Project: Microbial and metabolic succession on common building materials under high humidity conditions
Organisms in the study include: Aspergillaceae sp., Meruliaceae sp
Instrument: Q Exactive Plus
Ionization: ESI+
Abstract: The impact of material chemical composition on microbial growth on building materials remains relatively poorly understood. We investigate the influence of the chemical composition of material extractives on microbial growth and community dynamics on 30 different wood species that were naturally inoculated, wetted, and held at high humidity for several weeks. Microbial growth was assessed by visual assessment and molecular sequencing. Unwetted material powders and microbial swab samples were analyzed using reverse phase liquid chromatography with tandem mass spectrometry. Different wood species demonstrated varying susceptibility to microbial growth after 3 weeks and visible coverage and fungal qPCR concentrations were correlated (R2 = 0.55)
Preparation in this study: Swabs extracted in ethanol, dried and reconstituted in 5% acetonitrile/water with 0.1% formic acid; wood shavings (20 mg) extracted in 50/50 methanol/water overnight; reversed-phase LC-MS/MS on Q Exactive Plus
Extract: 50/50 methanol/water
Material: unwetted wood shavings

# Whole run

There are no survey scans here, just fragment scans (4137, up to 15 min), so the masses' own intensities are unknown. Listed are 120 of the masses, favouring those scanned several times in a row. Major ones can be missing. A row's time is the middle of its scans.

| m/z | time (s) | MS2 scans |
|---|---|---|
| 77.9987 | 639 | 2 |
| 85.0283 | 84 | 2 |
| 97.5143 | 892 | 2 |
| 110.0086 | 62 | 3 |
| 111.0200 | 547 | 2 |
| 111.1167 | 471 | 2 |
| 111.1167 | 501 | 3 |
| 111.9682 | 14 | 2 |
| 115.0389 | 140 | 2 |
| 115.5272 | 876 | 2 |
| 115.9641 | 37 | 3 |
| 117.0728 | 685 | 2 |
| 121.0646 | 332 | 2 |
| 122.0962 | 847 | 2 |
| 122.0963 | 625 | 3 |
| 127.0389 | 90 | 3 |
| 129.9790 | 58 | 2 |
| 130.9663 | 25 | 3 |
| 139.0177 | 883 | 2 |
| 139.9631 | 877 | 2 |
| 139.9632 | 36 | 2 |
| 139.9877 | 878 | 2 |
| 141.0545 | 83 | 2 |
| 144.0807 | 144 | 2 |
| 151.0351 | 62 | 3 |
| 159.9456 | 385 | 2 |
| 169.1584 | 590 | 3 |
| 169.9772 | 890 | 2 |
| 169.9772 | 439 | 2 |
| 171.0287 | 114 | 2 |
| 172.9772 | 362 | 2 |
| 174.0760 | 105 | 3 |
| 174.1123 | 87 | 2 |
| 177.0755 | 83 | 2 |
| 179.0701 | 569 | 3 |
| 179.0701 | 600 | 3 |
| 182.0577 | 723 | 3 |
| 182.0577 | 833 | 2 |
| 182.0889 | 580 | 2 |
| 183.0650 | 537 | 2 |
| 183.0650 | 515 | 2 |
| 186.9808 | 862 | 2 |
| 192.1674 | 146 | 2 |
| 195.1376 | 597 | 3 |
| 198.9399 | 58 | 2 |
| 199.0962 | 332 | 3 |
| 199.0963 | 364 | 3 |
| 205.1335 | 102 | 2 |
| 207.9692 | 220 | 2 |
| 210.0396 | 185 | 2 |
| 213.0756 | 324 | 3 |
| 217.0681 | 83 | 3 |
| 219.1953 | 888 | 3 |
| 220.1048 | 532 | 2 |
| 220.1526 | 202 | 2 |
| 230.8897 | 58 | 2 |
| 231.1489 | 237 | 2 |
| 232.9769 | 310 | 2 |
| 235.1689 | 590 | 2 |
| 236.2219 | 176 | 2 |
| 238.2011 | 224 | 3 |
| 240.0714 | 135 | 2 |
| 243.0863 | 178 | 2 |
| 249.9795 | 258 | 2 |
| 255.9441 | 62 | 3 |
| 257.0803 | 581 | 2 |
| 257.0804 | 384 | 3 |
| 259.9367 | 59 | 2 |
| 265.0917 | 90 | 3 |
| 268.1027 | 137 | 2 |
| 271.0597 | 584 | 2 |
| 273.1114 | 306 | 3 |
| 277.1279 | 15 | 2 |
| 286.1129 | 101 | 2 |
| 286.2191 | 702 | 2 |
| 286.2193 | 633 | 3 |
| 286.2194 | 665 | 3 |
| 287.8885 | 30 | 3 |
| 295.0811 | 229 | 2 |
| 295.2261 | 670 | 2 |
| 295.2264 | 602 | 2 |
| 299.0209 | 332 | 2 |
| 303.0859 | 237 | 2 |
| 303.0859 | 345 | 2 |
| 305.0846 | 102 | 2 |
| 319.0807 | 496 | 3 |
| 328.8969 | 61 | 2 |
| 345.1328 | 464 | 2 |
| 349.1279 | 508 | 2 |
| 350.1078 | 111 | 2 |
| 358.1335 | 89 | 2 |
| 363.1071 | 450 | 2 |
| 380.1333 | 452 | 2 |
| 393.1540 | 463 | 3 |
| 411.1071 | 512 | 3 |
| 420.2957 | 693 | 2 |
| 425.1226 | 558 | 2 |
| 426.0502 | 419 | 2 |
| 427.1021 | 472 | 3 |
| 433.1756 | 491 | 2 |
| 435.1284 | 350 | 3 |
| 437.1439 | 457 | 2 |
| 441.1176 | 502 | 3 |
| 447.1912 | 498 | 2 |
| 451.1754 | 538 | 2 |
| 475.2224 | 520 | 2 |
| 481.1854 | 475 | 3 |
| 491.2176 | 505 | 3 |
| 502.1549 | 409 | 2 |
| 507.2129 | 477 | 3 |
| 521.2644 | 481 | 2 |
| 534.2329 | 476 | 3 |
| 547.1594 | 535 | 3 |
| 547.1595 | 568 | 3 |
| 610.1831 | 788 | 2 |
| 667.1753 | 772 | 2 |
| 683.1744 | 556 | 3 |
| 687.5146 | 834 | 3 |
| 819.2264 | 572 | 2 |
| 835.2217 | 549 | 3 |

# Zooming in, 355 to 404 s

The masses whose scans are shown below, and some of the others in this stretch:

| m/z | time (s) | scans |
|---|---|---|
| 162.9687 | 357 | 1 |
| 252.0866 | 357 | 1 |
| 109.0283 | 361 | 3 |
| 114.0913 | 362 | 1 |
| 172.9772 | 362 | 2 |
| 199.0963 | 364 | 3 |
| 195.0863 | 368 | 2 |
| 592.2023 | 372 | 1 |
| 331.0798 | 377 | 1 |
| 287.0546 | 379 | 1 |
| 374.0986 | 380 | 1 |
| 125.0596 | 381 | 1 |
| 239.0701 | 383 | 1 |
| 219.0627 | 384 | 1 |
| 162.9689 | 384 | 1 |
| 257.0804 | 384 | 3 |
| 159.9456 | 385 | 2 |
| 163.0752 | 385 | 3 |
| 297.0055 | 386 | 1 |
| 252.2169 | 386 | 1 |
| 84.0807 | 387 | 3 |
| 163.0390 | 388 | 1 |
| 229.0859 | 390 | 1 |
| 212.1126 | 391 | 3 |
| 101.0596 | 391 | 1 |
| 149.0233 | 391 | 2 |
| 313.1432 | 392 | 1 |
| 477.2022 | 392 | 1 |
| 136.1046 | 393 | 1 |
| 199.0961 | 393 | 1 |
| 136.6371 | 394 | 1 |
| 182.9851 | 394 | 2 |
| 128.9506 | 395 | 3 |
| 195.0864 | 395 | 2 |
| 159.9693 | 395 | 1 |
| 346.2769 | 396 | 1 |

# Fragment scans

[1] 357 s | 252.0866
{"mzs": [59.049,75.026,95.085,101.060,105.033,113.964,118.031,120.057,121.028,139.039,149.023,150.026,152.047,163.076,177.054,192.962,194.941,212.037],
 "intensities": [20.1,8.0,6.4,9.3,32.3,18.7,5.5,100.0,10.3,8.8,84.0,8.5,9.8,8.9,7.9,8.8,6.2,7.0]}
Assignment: Best ion formula, uncertain: C12H14NO5+.
Peak assignments:
m/z 59.049 C3H7O+
m/z 95.085 C7H11+
m/z 101.060 C5H9O2+
m/z 105.033 C7H5O+
m/z 120.057 C8H8O+•
m/z 121.028 C7H5O2+
m/z 139.039 C7H7O3+
m/z 149.023 C8H5O3+
m/z 163.076 C10H11O2+
m/z 177.054 C10H9O3+

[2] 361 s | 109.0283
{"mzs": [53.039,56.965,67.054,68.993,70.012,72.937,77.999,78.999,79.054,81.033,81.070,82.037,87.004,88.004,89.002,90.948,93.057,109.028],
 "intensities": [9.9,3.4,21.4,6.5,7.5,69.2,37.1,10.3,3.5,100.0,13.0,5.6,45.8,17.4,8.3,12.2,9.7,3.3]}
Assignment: The ion is C6H5O2+. May be an in-source fragment. Some main peaks are unassigned, so the spectrum may be mixed.

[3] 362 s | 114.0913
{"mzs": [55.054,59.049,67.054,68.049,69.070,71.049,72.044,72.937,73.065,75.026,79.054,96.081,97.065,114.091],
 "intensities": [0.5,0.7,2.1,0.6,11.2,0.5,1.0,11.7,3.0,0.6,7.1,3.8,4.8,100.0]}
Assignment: The ion is C6H12NO+.
Peak assignments:
m/z 55.054 C4H7+
m/z 59.049 C3H7O+
m/z 67.054 C5H7+
m/z 68.049 C4H6N+
m/z 69.070 C5H9+
m/z 71.049 C4H7O+
m/z 72.044 C3H6NO+
m/z 73.065 C4H9O+
m/z 79.054 C6H7+
m/z 96.081 C6H10N+
m/z 97.065 C6H9O+
m/z 114.091 C6H12NO+ (precursor)

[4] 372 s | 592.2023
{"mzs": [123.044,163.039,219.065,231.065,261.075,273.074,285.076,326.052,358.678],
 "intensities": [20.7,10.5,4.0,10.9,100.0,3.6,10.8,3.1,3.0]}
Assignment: Best ion formula, uncertain: C28H34NO13+.
Peak assignments:
m/z 123.044 C7H7O2+
m/z 163.039 C9H7O3+
m/z 231.065 C13H11O4+
m/z 261.075 C14H13O5+
m/z 285.076 C16H13O5+

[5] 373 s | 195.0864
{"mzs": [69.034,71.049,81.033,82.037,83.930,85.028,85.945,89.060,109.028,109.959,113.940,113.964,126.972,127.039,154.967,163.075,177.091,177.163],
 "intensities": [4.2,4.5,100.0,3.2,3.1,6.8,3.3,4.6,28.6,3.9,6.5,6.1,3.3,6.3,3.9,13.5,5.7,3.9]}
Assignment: [M+H]+ of C7H14O6; a weak lead is Quebrachitol, COC1C(O)C(O)C(O)C(O)C1O or something close to it. Class: Organooxygen compounds.
Peak assignments:
m/z 69.034 C4H5O+
m/z 71.049 C4H7O+
m/z 81.033 C5H5O+
m/z 85.028 C4H5O2+
m/z 89.060 C4H9O2+
m/z 109.028 C6H5O2+
m/z 127.039 C6H7O3+
Candidates for C7H14O6 [M+H]+, with the chance of each:
Quebrachitol, COC1C(O)C(O)C(O)C(O)C1O, p=0.21
other, p=0.79

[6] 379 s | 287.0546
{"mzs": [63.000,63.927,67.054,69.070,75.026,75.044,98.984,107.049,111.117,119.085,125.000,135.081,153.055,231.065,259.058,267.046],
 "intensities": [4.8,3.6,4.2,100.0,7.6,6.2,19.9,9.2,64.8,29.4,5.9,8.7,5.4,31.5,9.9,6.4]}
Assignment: Best ion formula, uncertain: C15H11O6+.

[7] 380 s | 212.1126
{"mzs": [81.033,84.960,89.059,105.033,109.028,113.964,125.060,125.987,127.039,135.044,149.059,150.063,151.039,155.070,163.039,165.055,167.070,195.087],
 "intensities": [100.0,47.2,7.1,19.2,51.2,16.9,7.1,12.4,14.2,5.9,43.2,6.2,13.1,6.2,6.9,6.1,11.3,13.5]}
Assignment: Likely Quebrachitol, COC1C(O)C(O)C(O)C(O)C1O or a close isomer (C7H14O6, [M+NH4]+).
Peak assignments:
m/z 81.033 C5H5O+
m/z 89.059 C4H9O2+
m/z 105.033 C7H5O+
m/z 109.028 C6H5O2+
m/z 127.039 C6H7O3+
Candidates for C7H14O6 [M+NH4]+, with the chance of each:
Quebrachitol, COC1C(O)C(O)C(O)C(O)C1O, p=0.36
5-(hydroperoxymethyl)cyclohexane-1,2,3,5-tetrol, OOCC1(O)CC(O)C(O)C(O)C1, p=0.06
other, p=0.58

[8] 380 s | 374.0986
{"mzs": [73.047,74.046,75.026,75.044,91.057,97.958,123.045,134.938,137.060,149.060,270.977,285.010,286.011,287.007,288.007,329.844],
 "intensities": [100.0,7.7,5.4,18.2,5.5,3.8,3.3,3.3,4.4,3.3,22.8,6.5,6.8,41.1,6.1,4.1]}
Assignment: Likely metal adduct ion.

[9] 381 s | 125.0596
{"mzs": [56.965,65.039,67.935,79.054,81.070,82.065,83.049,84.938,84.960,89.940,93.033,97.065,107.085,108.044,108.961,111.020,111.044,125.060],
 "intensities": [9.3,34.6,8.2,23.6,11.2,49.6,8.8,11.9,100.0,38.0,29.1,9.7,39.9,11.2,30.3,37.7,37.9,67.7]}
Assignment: The ion is C7H9O2+. May be an in-source fragment.

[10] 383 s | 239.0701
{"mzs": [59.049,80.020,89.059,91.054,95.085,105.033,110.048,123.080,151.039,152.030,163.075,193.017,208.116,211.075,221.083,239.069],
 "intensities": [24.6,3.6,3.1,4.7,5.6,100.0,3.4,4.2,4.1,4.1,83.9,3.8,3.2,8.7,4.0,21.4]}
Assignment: The ion is C15H11O3+.

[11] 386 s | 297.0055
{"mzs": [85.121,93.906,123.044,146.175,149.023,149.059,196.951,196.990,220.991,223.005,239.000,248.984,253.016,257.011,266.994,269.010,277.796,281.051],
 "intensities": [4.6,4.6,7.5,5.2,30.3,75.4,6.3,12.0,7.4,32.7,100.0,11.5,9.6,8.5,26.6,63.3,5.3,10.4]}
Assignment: Probably not a sample metabolite as such: calcium adduct ion, CaC8H14O7Cl+.

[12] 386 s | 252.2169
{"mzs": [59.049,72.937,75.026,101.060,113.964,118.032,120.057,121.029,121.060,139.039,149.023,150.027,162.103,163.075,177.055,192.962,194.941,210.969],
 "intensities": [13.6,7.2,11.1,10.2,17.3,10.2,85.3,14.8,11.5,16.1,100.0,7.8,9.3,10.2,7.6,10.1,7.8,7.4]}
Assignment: Unknown.

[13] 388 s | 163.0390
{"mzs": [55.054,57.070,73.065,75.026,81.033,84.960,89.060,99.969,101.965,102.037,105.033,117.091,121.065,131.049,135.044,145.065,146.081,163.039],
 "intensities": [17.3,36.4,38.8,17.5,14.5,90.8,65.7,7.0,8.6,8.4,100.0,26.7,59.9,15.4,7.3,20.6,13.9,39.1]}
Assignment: The ion is C9H7O3+. A better scan would help confirm this. Some main peaks are unassigned, so the spectrum may be mixed.

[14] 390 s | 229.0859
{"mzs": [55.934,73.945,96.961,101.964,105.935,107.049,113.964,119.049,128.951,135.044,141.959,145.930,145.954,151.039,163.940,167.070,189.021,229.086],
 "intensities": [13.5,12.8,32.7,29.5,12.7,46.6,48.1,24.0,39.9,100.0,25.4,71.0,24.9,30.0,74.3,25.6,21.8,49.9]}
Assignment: Ion C14H13O3+, likely [M+H]+ of C14H12O3; structure open. Some main peaks are unassigned, so the spectrum may be mixed.

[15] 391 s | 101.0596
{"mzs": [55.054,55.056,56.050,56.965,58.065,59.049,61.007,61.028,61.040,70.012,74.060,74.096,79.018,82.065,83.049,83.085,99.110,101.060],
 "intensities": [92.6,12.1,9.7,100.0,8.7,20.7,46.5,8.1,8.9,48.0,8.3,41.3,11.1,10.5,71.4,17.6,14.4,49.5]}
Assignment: The ion is C5H9O2+. May be an in-source fragment.

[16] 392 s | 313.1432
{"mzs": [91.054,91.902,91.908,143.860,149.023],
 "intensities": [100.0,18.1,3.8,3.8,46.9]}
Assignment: Likely Benzyl butyl phthalate, CCCCOC(=O)c1ccccc1C(=O)OCc1ccccc1 or a close isomer (C19H20O4, [M+H]+). Class: Benzene and substituted derivatives.
Peak assignments:
m/z 91.054 C7H7+
m/z 149.023 C8H5O3+
Candidates for C19H20O4 [M+H]+, with the chance of each:
Benzyl butyl phthalate, CCCCOC(=O)c1ccccc1C(=O)OCc1ccccc1, p=0.28
1-O-benzyl 2-O-(2-methylpropyl) benzene-1,2-dicarboxylate, CC(C)COC(=O)c1ccccc1C(=O)OCc1ccccc1, p=0.03
other, p=0.69

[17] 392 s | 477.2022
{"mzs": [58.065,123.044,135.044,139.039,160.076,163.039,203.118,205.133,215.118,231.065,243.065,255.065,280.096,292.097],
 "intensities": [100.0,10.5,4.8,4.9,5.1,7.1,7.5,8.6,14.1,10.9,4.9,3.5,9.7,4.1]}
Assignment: Ion C27H29N2O6+, likely [M+H]+ of C27H28N2O6; structure open.
Peak assignments:
m/z 58.065 C3H8N+
m/z 123.044 C7H7O2+
m/z 135.044 C8H7O2+
m/z 139.039 C7H7O3+
m/z 160.076 C10H10NO+
m/z 163.039 C9H7O3+
m/z 203.118 C12H15N2O+
m/z 205.133 C12H17N2O+
m/z 215.118 C13H15N2O+
m/z 231.065 C13H11O4+
m/z 243.065 C14H11O4+
m/z 280.096 C17H14NO3+
m/z 292.097 C18H14NO3+

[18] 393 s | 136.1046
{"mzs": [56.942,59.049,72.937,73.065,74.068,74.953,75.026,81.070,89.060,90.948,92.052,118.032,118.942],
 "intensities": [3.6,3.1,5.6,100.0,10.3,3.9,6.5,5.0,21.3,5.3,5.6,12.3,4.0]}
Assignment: [M+H]+ of C6H14O3, probably 2-(2-Ethoxyethoxy)ethanol, CCOCCOCCO. Class: Organooxygen compounds. The selected precursor is its M+1 isotope peak.

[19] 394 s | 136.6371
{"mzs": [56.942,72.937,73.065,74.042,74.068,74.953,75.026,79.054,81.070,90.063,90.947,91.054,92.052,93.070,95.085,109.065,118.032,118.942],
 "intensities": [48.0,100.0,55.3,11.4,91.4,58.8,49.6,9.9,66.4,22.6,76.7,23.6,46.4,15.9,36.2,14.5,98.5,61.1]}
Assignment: Unknown.

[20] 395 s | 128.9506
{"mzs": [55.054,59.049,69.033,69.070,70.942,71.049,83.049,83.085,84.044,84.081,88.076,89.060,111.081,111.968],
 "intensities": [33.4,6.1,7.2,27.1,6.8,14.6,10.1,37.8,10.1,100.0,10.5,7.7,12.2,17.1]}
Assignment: No annotation.

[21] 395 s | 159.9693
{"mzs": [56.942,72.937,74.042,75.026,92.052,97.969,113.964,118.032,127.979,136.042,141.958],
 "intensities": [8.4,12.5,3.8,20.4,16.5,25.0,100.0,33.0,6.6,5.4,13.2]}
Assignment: Likely inorganic or metal-containing ion.

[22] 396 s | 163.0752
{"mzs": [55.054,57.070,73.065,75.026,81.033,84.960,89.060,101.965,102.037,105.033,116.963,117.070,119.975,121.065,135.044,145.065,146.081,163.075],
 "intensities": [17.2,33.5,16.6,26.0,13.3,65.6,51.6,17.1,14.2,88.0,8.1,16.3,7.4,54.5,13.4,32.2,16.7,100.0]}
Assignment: The ion is C10H11O2+. May be an in-source fragment.

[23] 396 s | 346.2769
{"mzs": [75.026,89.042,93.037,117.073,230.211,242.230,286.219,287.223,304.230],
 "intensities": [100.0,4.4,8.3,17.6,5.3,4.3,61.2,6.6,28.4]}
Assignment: Candidate ion formulas, none certain: C19H40NO2S+ 0.75. If right, neutral C19H39NO2S, [M+H]+. If C19H40NO2S+: fragment formulas: 304.230 C16H34NO2S+, 286.219 C16H32NOS+, 230.211 C13H28NO2+, 117.073 C6H13S+, 93.037 C3H9OS+, 89.042 C4H9S+, 75.026 C3H7S+. Precursor loses C3H6 to 304.230.

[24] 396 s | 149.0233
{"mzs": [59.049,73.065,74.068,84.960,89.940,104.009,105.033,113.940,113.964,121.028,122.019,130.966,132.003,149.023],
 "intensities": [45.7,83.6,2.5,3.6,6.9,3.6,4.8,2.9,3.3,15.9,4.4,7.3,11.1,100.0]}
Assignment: Best ion formula, uncertain: C8H5O3+. May be an in-source fragment. Some main peaks are unassigned, so the spectrum may be mixed.

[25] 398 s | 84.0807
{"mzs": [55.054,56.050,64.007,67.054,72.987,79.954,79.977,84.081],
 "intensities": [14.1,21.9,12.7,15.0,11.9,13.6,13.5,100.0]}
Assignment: Ion C5H10N+, likely [M+H]+ of C5H9N; structure open.

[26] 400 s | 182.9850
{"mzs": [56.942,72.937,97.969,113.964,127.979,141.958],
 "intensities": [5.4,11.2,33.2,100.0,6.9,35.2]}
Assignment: Likely inorganic or metal-containing ion.

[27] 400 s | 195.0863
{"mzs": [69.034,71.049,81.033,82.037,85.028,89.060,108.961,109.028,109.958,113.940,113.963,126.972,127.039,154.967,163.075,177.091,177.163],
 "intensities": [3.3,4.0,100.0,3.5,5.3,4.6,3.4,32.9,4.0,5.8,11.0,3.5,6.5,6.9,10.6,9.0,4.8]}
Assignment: [M+H]+ of C7H14O6; a weak lead is Quebrachitol, COC1C(O)C(O)C(O)C(O)C1O or something close to it. Class: Organooxygen compounds.
Peak assignments:
m/z 71.049 C4H7O+
m/z 81.033 C5H5O+
m/z 85.028 C4H5O2+
m/z 89.060 C4H9O2+
m/z 109.028 C6H5O2+
m/z 127.039 C6H7O3+
Candidates for C7H14O6 [M+H]+, with the chance of each:
Quebrachitol, COC1C(O)C(O)C(O)C(O)C1O, p=0.21
other, p=0.79

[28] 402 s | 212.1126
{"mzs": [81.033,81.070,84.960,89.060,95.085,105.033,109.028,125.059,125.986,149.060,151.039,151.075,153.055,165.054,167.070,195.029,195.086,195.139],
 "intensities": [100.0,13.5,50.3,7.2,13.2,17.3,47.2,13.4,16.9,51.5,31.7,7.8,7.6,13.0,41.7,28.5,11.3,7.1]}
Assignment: Likely Quebrachitol, COC1C(O)C(O)C(O)C(O)C1O or a close isomer (C7H14O6, [M+NH4]+). Some main peaks are unassigned, so the spectrum may be mixed.

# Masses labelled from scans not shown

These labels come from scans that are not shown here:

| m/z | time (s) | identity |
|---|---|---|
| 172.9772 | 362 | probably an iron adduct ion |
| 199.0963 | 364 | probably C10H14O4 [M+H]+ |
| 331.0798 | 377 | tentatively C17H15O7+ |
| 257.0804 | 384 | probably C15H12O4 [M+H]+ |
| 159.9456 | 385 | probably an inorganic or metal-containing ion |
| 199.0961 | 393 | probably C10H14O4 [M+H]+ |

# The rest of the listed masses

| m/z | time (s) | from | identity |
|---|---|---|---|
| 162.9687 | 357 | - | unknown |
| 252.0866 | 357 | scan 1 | tentatively C12H14NO5+ |
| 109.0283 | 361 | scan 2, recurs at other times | probably C6H5O2+ (the spectrum may be mixed) (perhaps background, or a peak's tail) |
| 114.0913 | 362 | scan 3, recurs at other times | C6H12NO+ (perhaps background, or a peak's tail) |
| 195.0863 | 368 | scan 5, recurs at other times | tentatively Quebrachitol or an isomer, C7H14O6 [M+H]+ (perhaps background, or a peak's tail) |
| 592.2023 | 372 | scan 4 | tentatively C28H34NO13+ |
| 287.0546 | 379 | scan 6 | tentatively C15H11O6+ |
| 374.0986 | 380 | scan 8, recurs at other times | probably a metal adduct ion (perhaps background, or a peak's tail) |
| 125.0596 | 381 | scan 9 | probably C7H9O2+ |
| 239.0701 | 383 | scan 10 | probably C15H11O3+ |
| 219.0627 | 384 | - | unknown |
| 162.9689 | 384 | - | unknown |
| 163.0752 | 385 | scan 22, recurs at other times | probably C10H11O2+ (perhaps background, or a peak's tail) |
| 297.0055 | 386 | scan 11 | probably a calcium adduct ion |
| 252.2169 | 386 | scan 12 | unknown |
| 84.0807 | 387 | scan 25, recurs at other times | probably C5H9N [M+H]+ (perhaps background, or a peak's tail) |
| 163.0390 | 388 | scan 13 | probably C9H7O3+ (the spectrum may be mixed) |
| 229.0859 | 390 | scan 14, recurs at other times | probably C14H12O3 [M+H]+ (the spectrum may be mixed) (perhaps background, or a peak's tail) |
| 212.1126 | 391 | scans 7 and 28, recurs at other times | likely Quebrachitol or an isomer, C7H14O6 [M+NH4]+ (perhaps background, or a peak's tail) |
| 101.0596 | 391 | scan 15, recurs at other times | probably C5H9O2+ (perhaps background, or a peak's tail) |
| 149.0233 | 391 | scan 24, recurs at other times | tentatively C8H5O3+ (the spectrum may be mixed) (perhaps background, or a peak's tail) |
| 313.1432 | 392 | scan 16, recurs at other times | likely Benzyl butyl phthalate or an isomer, C19H20O4 [M+H]+, usually a lab contaminant (perhaps background, or a peak's tail) |
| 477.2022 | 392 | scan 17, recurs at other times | probably C27H28N2O6 [M+H]+ (perhaps background, or a peak's tail) |
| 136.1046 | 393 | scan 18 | perhaps an isotope peak of C6H15O3+ |
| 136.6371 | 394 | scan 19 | unknown |
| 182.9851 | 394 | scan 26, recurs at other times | probably an inorganic or metal-containing ion (perhaps background, or a peak's tail) |
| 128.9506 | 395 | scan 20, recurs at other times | unknown (perhaps background, or a peak's tail) |
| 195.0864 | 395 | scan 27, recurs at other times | tentatively Quebrachitol or an isomer, C7H14O6 [M+H]+ (perhaps background, or a peak's tail) |
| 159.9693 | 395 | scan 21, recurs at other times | probably an inorganic or metal-containing ion (perhaps background, or a peak's tail) |
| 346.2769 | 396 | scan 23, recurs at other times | unknown (perhaps background, or a peak's tail) |